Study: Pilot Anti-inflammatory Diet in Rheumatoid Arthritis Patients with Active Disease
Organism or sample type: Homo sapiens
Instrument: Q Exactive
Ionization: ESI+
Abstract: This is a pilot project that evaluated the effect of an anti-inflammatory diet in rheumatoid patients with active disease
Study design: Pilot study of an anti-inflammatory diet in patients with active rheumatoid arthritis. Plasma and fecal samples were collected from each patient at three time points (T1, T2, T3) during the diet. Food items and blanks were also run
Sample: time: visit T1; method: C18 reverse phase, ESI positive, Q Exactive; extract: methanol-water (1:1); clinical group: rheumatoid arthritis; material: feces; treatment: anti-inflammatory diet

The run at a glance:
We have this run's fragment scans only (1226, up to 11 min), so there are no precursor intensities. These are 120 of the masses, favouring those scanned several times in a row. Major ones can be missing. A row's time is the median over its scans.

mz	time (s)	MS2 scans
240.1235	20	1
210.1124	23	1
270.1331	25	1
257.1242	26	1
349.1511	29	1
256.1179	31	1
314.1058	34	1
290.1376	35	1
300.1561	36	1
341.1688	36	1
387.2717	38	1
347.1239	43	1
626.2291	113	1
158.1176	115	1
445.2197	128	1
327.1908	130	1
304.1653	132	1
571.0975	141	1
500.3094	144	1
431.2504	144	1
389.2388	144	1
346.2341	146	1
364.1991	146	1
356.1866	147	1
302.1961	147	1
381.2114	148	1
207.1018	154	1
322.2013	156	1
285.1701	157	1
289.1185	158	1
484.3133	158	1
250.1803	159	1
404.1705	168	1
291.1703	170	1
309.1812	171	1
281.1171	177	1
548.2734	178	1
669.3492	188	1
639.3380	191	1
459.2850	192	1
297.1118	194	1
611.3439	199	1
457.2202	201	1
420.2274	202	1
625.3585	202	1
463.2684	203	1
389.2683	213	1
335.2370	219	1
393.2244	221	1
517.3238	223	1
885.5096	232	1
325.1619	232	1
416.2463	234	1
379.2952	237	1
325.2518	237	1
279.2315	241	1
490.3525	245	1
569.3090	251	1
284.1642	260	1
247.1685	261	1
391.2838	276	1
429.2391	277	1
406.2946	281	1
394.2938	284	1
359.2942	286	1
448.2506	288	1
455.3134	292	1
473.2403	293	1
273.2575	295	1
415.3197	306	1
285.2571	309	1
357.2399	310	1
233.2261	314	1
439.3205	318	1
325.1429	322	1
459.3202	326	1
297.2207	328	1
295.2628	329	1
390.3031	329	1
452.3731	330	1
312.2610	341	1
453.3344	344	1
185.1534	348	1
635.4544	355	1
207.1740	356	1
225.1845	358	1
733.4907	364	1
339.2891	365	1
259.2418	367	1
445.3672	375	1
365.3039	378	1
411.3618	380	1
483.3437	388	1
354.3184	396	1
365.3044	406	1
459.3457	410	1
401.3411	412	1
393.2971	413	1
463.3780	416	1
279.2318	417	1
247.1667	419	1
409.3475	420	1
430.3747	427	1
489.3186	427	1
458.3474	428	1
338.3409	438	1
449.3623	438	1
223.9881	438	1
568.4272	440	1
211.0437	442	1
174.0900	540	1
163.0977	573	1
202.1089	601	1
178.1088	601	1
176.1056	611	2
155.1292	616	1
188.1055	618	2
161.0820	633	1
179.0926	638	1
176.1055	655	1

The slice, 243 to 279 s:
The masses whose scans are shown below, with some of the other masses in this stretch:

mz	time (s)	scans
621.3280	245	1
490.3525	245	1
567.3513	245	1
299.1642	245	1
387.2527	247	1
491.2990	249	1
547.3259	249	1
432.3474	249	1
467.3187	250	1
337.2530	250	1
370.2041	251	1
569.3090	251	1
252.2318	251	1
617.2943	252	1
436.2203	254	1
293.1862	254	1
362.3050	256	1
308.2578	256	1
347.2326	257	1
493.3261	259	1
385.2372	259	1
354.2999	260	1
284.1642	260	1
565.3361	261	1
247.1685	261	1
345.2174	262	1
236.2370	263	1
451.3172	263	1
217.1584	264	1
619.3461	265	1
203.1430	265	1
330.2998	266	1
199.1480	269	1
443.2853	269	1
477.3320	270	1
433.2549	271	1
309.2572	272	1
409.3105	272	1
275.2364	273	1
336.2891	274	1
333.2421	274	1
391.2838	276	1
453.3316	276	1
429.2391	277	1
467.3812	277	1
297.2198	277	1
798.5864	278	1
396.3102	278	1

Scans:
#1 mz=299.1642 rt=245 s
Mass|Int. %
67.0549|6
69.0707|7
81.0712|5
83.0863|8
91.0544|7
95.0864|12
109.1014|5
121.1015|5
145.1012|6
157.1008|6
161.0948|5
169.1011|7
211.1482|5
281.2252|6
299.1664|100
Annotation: Ion formula C19H23O3+; adduct and structure open. Estimated probability 0.93.
Annotated peaks:
  299.1664 = C19H23O3+ precursor
  211.1482 = C16H19+ (C3H4O3 lost)
  169.1011 = C13H13+
  157.1008 = C12H13+
  145.1012 = C11H13+
  121.1015 = C9H13+
  109.1014 = C8H13+
  95.0864 = C7H11+
  91.0544 = C7H7+
  83.0863 = C6H11+
  69.0707 = C5H9+
  67.0549 = C5H7+

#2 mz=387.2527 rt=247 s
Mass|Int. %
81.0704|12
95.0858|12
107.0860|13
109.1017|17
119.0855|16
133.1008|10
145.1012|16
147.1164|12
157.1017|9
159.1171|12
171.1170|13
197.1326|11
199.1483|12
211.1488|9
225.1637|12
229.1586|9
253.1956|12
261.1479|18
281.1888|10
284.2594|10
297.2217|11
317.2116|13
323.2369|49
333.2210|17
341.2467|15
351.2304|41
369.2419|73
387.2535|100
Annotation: Ion formula C24H35O4+; adduct and structure open. Estimated probability 0.99. Class: Steroids and steroid derivatives.
Annotated peaks:
  387.2535 = C24H35O4+ precursor
  369.2419 = C24H33O3+ (H2O lost)
  341.2467 = C23H33O2+ (CH2O2 lost)
  333.2210 = C24H29O+ (3 H2O lost)
  323.2369 = C23H31O+ (CH2O2 + H2O lost)
  317.2116 = C20H29O3+ (C4H6O lost)
  297.2217 = C21H29O+ (C3H6O3 lost)
  261.1479 = C16H21O3+
  253.1956 = C19H25+
  229.1586 = C16H21O+
  225.1637 = C17H21+
  211.1488 = C16H19+
  199.1483 = C15H19+
  197.1326 = C15H17+
  171.1170 = C13H15+
  159.1171 = C12H15+
  157.1017 = C12H13+
  147.1164 = C11H15+
  145.1012 = C11H13+
  133.1008 = C10H13+
  119.0855 = C9H11+
  109.1017 = C8H13+
  107.0860 = C8H11+
  95.0858 = C7H11+
  81.0704 = C6H9+

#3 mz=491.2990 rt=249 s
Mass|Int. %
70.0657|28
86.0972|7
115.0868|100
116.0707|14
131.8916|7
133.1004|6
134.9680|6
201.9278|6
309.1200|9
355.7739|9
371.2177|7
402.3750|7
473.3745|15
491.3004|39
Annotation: By mass alone: 116.0707 C5H10NO2+, 115.0868 C5H11N2O+, 86.0972 C5H12N+, 70.0657 C4H8N+.

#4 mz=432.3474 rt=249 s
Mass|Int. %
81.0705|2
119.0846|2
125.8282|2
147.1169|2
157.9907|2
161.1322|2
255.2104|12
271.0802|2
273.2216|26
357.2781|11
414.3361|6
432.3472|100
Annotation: C27H46NO3+; most likely C27H45NO3 as [M+H]+. No structure assigned. Estimated probability 0.87.
Annotated peaks:
  432.3472 = C27H46NO3+ precursor
  414.3361 = C27H44NO2+ (H2O lost)
  357.2781 = C24H37O2+ (C3H9NO lost)
  273.2216 = C19H29O+
  255.2104 = C19H27+
  161.1322 = C12H17+
  147.1169 = C11H15+
  81.0705 = C6H9+

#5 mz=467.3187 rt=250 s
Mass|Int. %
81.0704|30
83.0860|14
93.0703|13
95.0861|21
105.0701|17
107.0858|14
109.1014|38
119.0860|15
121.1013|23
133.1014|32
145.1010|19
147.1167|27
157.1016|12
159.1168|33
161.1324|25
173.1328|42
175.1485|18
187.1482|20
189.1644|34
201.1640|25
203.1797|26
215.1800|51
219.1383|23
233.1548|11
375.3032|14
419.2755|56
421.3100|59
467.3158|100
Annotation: By mass alone: 173.1328 C13H17+, 161.1324 C12H17+, 159.1168 C12H15+, 157.1016 C12H13+, 147.1167 C11H15+, 145.1010 C11H13+, 133.1014 C10H13+, 121.1013 C9H13+, 119.0860 C9H11+, 109.1014 C8H13+, 107.0858 C8H11+, 105.0701 C8H9+, 95.0861 C7H11+, 93.0703 C7H9+, 83.0860 C6H11+, 81.0704 C6H9+.

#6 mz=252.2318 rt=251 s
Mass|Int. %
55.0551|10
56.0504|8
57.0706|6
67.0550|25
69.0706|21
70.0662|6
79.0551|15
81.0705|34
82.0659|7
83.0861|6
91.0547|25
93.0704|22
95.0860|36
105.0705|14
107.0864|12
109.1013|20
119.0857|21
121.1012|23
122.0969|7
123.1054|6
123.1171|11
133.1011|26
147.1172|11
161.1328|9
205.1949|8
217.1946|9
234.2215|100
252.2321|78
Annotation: Ion formula C16H30NO+; adduct and structure open. Estimated probability 1.00.
Annotated peaks:
  252.2321 = C16H30NO+ precursor
  234.2215 = C16H28N+ (H2O lost)
  217.1946 = C16H25+ (H2O + NH3 lost)
  205.1949 = C15H25+ (CH5NO lost)
  133.1011 = C10H13+
  123.1171 = C9H15+
  122.0969 = C8H12N+
  121.1012 = C9H13+
  119.0857 = C9H11+
  109.1013 = C8H13+
  107.0864 = C8H11+
  105.0705 = C8H9+
  95.0860 = C7H11+
  93.0704 = C7H9+
  91.0547 = C7H7+
  83.0861 = C6H11+
  82.0659 = C5H8N+
  81.0705 = C6H9+
  79.0551 = C6H7+
  70.0662 = C4H8N+
  69.0706 = C5H9+
  67.0550 = C5H7+
  57.0706 = C4H9+
  56.0504 = C3H6N+
  55.0551 = C4H7+

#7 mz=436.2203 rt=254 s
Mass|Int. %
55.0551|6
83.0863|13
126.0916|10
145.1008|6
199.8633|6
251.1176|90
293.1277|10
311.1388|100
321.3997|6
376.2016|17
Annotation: Ion formula probably C25H30N3O4+. Estimated probability 0.87.
Annotated peaks:
  376.2016 = C23H26N3O2+ (C2H4O2 lost)
  311.1388 = C18H19N2O3+
  293.1277 = C18H17N2O2+
  251.1176 = C16H15N2O+
  145.1008 = C11H13+
  126.0916 = C7H12NO+
  83.0863 = C6H11+
  55.0551 = C4H7+

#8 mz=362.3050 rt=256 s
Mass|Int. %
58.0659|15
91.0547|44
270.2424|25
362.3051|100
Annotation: Ion formula C23H40NO2+; adduct and structure open. Estimated probability 1.00.
Annotated peaks:
  362.3051 = C23H40NO2+ precursor
  270.2424 = C16H32NO2+ (C7H8 lost)
  91.0547 = C7H7+
  58.0659 = C3H8N+

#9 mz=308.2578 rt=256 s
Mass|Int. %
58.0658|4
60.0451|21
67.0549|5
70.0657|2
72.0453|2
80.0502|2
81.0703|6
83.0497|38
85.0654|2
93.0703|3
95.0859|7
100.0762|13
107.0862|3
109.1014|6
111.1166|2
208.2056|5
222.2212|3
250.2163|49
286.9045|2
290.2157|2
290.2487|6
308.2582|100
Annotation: Ion formula C19H34NO2+; adduct and structure open. Estimated probability 0.94.
Annotated peaks:
  308.2582 = C19H34NO2+ precursor
  290.2487 = C19H32NO+ (H2O lost)
  250.2163 = C16H28NO+ (C3H6O lost)
  222.2212 = C15H28N+ (C4H6O2 lost)
  208.2056 = C14H26N+
  111.1166 = C8H15+
  109.1014 = C8H13+
  107.0862 = C8H11+
  100.0762 = C5H10NO+
  95.0859 = C7H11+
  93.0703 = C7H9+
  85.0654 = C5H9O+
  83.0497 = C5H7O+
  81.0703 = C6H9+
  67.0549 = C5H7+
  60.0451 = C2H6NO+
  58.0658 = C3H8N+

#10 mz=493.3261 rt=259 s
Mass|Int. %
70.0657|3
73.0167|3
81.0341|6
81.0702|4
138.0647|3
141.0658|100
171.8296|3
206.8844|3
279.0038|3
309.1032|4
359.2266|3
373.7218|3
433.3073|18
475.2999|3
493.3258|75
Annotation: Precursor loses C2H4O2 to 433.3073. By mass alone: 141.0658 C6H9N2O2+, 81.0341 C5H5O+. Ranked ion formulas (unconfirmed): C27H45N2O6+ 0.47.

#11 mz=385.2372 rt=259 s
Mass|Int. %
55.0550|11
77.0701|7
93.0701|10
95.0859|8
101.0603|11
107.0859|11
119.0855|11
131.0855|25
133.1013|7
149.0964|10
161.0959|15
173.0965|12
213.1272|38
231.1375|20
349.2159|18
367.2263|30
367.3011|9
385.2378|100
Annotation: Ion formula C24H33O4+; adduct and structure open. Estimated probability 0.99.
Annotated peaks:
  385.2378 = C24H33O4+ precursor
  367.2263 = C24H31O3+ (H2O lost)
  349.2159 = C24H29O2+ (2 H2O lost)
  231.1375 = C15H19O2+
  213.1272 = C15H17O+
  173.0965 = C12H13O+
  161.0959 = C11H13O+
  149.0964 = C10H13O+
  133.1013 = C10H13+
  131.0855 = C10H11+
  119.0855 = C9H11+
  107.0859 = C8H11+
  101.0603 = C5H9O2+
  95.0859 = C7H11+
  93.0701 = C7H9+
  55.0550 = C4H7+

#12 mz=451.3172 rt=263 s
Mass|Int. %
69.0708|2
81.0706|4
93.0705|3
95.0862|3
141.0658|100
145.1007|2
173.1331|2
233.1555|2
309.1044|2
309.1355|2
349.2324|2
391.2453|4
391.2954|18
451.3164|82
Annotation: By mass alone: 141.0658 C6H9N2O2+. Ranked ion formulas (unconfirmed): C25H43N2O5+ 0.25.

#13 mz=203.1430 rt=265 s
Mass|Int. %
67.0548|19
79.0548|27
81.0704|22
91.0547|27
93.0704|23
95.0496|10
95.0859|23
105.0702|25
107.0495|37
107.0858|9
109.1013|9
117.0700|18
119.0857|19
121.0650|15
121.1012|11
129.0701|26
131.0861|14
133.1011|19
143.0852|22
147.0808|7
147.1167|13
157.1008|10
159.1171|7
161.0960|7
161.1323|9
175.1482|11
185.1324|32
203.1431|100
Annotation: Ion formula C14H19O+; adduct and structure open. Estimated probability 1.00.
Annotated peaks:
  203.1431 = C14H19O+ precursor
  185.1324 = C14H17+ (H2O lost)
  175.1482 = C13H19+ (CO lost)
  161.1323 = C12H17+ (C2H2O lost)
  161.0960 = C11H13O+ (C3H6 lost)
  159.1171 = C12H15+ (C2H4O lost)
  157.1008 = C12H13+ (C2H6O lost)
  147.1167 = C11H15+ (C3H4O lost)
  147.0808 = C10H11O+ (C4H8 lost)
  143.0852 = C11H11+ (C3H8O lost)
  133.1011 = C10H13+ (C4H6O lost)
  131.0861 = C10H11+ (C4H8O lost)
  129.0701 = C10H9+ (C4H10O lost)
  121.1012 = C9H13+ (C5H6O lost)
  121.0650 = C8H9O+ (C6H10 lost)
  119.0857 = C9H11+ (C5H8O lost)
  117.0700 = C9H9+ (C5H10O lost)
  109.1013 = C8H13+ (C6H6O lost)
  107.0858 = C8H11+ (C6H8O lost)
  107.0495 = C7H7O+ (C7H12 lost)
  105.0702 = C8H9+ (C6H10O lost)
  95.0859 = C7H11+
  95.0496 = C6H7O+
  93.0704 = C7H9+
  91.0547 = C7H7+
  81.0704 = C6H9+
  79.0548 = C6H7+
  67.0548 = C5H7+

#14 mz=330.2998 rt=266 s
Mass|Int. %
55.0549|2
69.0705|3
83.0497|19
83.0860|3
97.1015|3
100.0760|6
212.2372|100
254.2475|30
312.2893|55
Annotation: C19H40NO3+; most likely C19H39NO3 as [M+H]+. No structure assigned. Estimated probability 0.95.
Annotated peaks:
  312.2893 = C19H38NO2+ (H2O lost)
  254.2475 = C16H32NO+ (C3H8O2 lost)
  212.2372 = C14H30N+
  100.0760 = C5H10NO+
  83.0497 = C5H7O+

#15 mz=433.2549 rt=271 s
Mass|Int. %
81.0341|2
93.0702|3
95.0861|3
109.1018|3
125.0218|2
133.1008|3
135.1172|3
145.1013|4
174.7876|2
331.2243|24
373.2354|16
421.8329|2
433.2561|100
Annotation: C23H38NaO6+; most likely C23H38O6 as [M+Na]+. No structure assigned. Estimated probability 0.94.
Annotated peaks:
  433.2561 = C23H38NaO6+ precursor
  373.2354 = C21H34NaO4+ (C2H4O2 lost)
  331.2243 = C19H32NaO3+
  145.1013 = C11H13+
  135.1172 = C10H15+
  133.1008 = C10H13+
  125.0218 = C4H6NaO3+
  109.1018 = C8H13+
  95.0861 = C7H11+
  93.0702 = C7H9+
  81.0341 = C5H5O+

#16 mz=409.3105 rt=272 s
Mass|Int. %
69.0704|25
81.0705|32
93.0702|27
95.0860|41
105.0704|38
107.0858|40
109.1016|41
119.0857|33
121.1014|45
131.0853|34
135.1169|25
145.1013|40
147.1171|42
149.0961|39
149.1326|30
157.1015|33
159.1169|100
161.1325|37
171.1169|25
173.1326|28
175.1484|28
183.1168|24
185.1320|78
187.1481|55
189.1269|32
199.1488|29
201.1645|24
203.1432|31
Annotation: Ion formula C28H41O2+; adduct and structure open. Estimated probability 0.98.
Annotated peaks:
  203.1432 = C14H19O+
  201.1645 = C15H21+
  199.1488 = C15H19+
  189.1269 = C13H17O+
  187.1481 = C14H19+
  185.1320 = C14H17+
  183.1168 = C14H15+
  175.1484 = C13H19+
  173.1326 = C13H17+
  171.1169 = C13H15+
  161.1325 = C12H17+
  159.1169 = C12H15+
  157.1015 = C12H13+
  149.1326 = C11H17+
  149.0961 = C10H13O+
  147.1171 = C11H15+
  145.1013 = C11H13+
  135.1169 = C10H15+
  131.0853 = C10H11+
  121.1014 = C9H13+
  119.0857 = C9H11+
  109.1016 = C8H13+
  107.0858 = C8H11+
  105.0704 = C8H9+
  95.0860 = C7H11+
  93.0702 = C7H9+
  81.0705 = C6H9+
  69.0704 = C5H9+

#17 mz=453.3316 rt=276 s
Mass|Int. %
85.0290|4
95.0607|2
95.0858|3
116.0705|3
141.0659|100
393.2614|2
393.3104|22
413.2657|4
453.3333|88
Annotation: Precursor loses C2H4O2 to 393.3104. Ranked ion formulas (unconfirmed): C25H45N2O5+ 0.76. If C25H45N2O5+: assigned product ions: 393.3104 C23H41N2O3+, 141.0659 C6H9N2O2+.

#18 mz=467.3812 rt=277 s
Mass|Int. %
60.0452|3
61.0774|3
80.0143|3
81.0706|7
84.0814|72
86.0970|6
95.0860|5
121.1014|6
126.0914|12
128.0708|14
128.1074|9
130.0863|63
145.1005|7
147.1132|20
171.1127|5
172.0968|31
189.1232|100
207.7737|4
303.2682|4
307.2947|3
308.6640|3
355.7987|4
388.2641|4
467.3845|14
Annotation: C27H51N2O4+; most likely C27H50N2O4 as [M+H]+. No structure assigned. Estimated probability 0.90. Class: Carboxylic acids and derivatives.
Annotated peaks:
  467.3845 = C27H51N2O4+ precursor
  189.1232 = C8H17N2O3+
  172.0968 = C8H14NO3+
  171.1127 = C8H15N2O2+
  147.1132 = C6H15N2O2+
  145.1005 = C11H13+
  130.0863 = C6H12NO2+
  128.1074 = C7H14NO+
  128.0708 = C6H10NO2+
  126.0914 = C7H12NO+
  121.1014 = C9H13+
  95.0860 = C7H11+
  86.0970 = C5H12N+
  84.0814 = C5H10N+
  81.0706 = C6H9+

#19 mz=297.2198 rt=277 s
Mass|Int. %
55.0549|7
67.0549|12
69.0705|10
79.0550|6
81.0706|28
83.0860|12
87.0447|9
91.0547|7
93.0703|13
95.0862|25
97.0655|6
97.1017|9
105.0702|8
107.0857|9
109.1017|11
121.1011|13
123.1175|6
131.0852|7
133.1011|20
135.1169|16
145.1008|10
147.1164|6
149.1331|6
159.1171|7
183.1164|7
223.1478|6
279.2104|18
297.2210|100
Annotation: Ion formula probably C21H29O+. Estimated probability 0.77.
Annotated peaks:
  297.2210 = C21H29O+ precursor
  279.2104 = C21H27+ (H2O lost)
  223.1478 = C17H19+ (C4H10O lost)
  183.1164 = C14H15+
  159.1171 = C12H15+
  149.1331 = C11H17+
  147.1164 = C11H15+
  145.1008 = C11H13+
  135.1169 = C10H15+
  133.1011 = C10H13+
  131.0852 = C10H11+
  123.1175 = C9H15+
  121.1011 = C9H13+
  109.1017 = C8H13+
  107.0857 = C8H11+
  105.0702 = C8H9+
  97.1017 = C7H13+
  97.0655 = C6H9O+
  95.0862 = C7H11+
  93.0703 = C7H9+
  91.0547 = C7H7+
  83.0860 = C6H11+
  81.0706 = C6H9+
  79.0550 = C6H7+
  69.0705 = C5H9+
  67.0549 = C5H7+
  55.0549 = C4H7+

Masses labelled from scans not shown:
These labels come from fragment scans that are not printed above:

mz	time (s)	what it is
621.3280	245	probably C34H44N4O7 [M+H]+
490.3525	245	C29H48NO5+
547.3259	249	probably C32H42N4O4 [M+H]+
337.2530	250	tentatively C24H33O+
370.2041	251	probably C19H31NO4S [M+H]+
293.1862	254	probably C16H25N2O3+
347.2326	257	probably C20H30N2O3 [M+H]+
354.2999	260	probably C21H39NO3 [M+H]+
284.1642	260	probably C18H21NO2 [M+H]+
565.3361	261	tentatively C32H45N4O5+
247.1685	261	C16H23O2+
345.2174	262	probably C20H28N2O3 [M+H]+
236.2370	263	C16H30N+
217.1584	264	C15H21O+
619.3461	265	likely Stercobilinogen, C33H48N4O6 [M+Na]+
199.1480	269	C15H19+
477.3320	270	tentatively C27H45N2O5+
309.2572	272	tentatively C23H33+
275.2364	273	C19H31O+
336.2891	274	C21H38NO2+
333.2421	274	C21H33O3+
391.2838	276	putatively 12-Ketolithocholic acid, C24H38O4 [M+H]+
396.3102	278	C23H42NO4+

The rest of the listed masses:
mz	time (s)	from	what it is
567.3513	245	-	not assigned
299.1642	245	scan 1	C19H23O3+
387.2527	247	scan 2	C24H35O4+
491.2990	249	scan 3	not assigned
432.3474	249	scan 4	probably C27H45NO3 [M+H]+
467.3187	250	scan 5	not assigned
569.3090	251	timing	probably [M+Na]+ of the molecule that gives 547.3259 (C32H42N4O4)
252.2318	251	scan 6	C16H30NO+
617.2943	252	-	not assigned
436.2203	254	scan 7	tentatively C25H30N3O4+
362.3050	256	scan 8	C23H40NO2+
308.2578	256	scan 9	C19H34NO2+
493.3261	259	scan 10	not assigned
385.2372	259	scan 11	C24H33O4+
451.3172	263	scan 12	not assigned
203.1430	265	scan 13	C14H19O+
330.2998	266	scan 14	probably C19H39NO3 [M+H]+
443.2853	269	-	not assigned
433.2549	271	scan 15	probably C23H38O6 [M+Na]+
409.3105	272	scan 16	C28H41O2+
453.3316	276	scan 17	not assigned
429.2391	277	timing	probably [M+K]+ of the molecule that gives 391.2838 (putatively 12-Ketolithocholic acid)
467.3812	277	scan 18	probably C27H50N2O4 [M+H]+
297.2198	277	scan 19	tentatively C21H29O+
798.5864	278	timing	probably [2M+NH4]+ of the molecule that gives 391.2838 (putatively 12-Ketolithocholic acid)

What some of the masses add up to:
- At 249 s, 2 masses probably come from one molecule, C32H42N4O4: 547.3259 [M+H]+ and 569.3090 [M+Na]+.
- At 276 s, 3 masses probably come from one molecule, putatively 12-Ketolithocholic acid (C24H38O4): 391.2838 [M+H]+, 429.2391 [M+K]+ and 798.5864 [2M+NH4]+.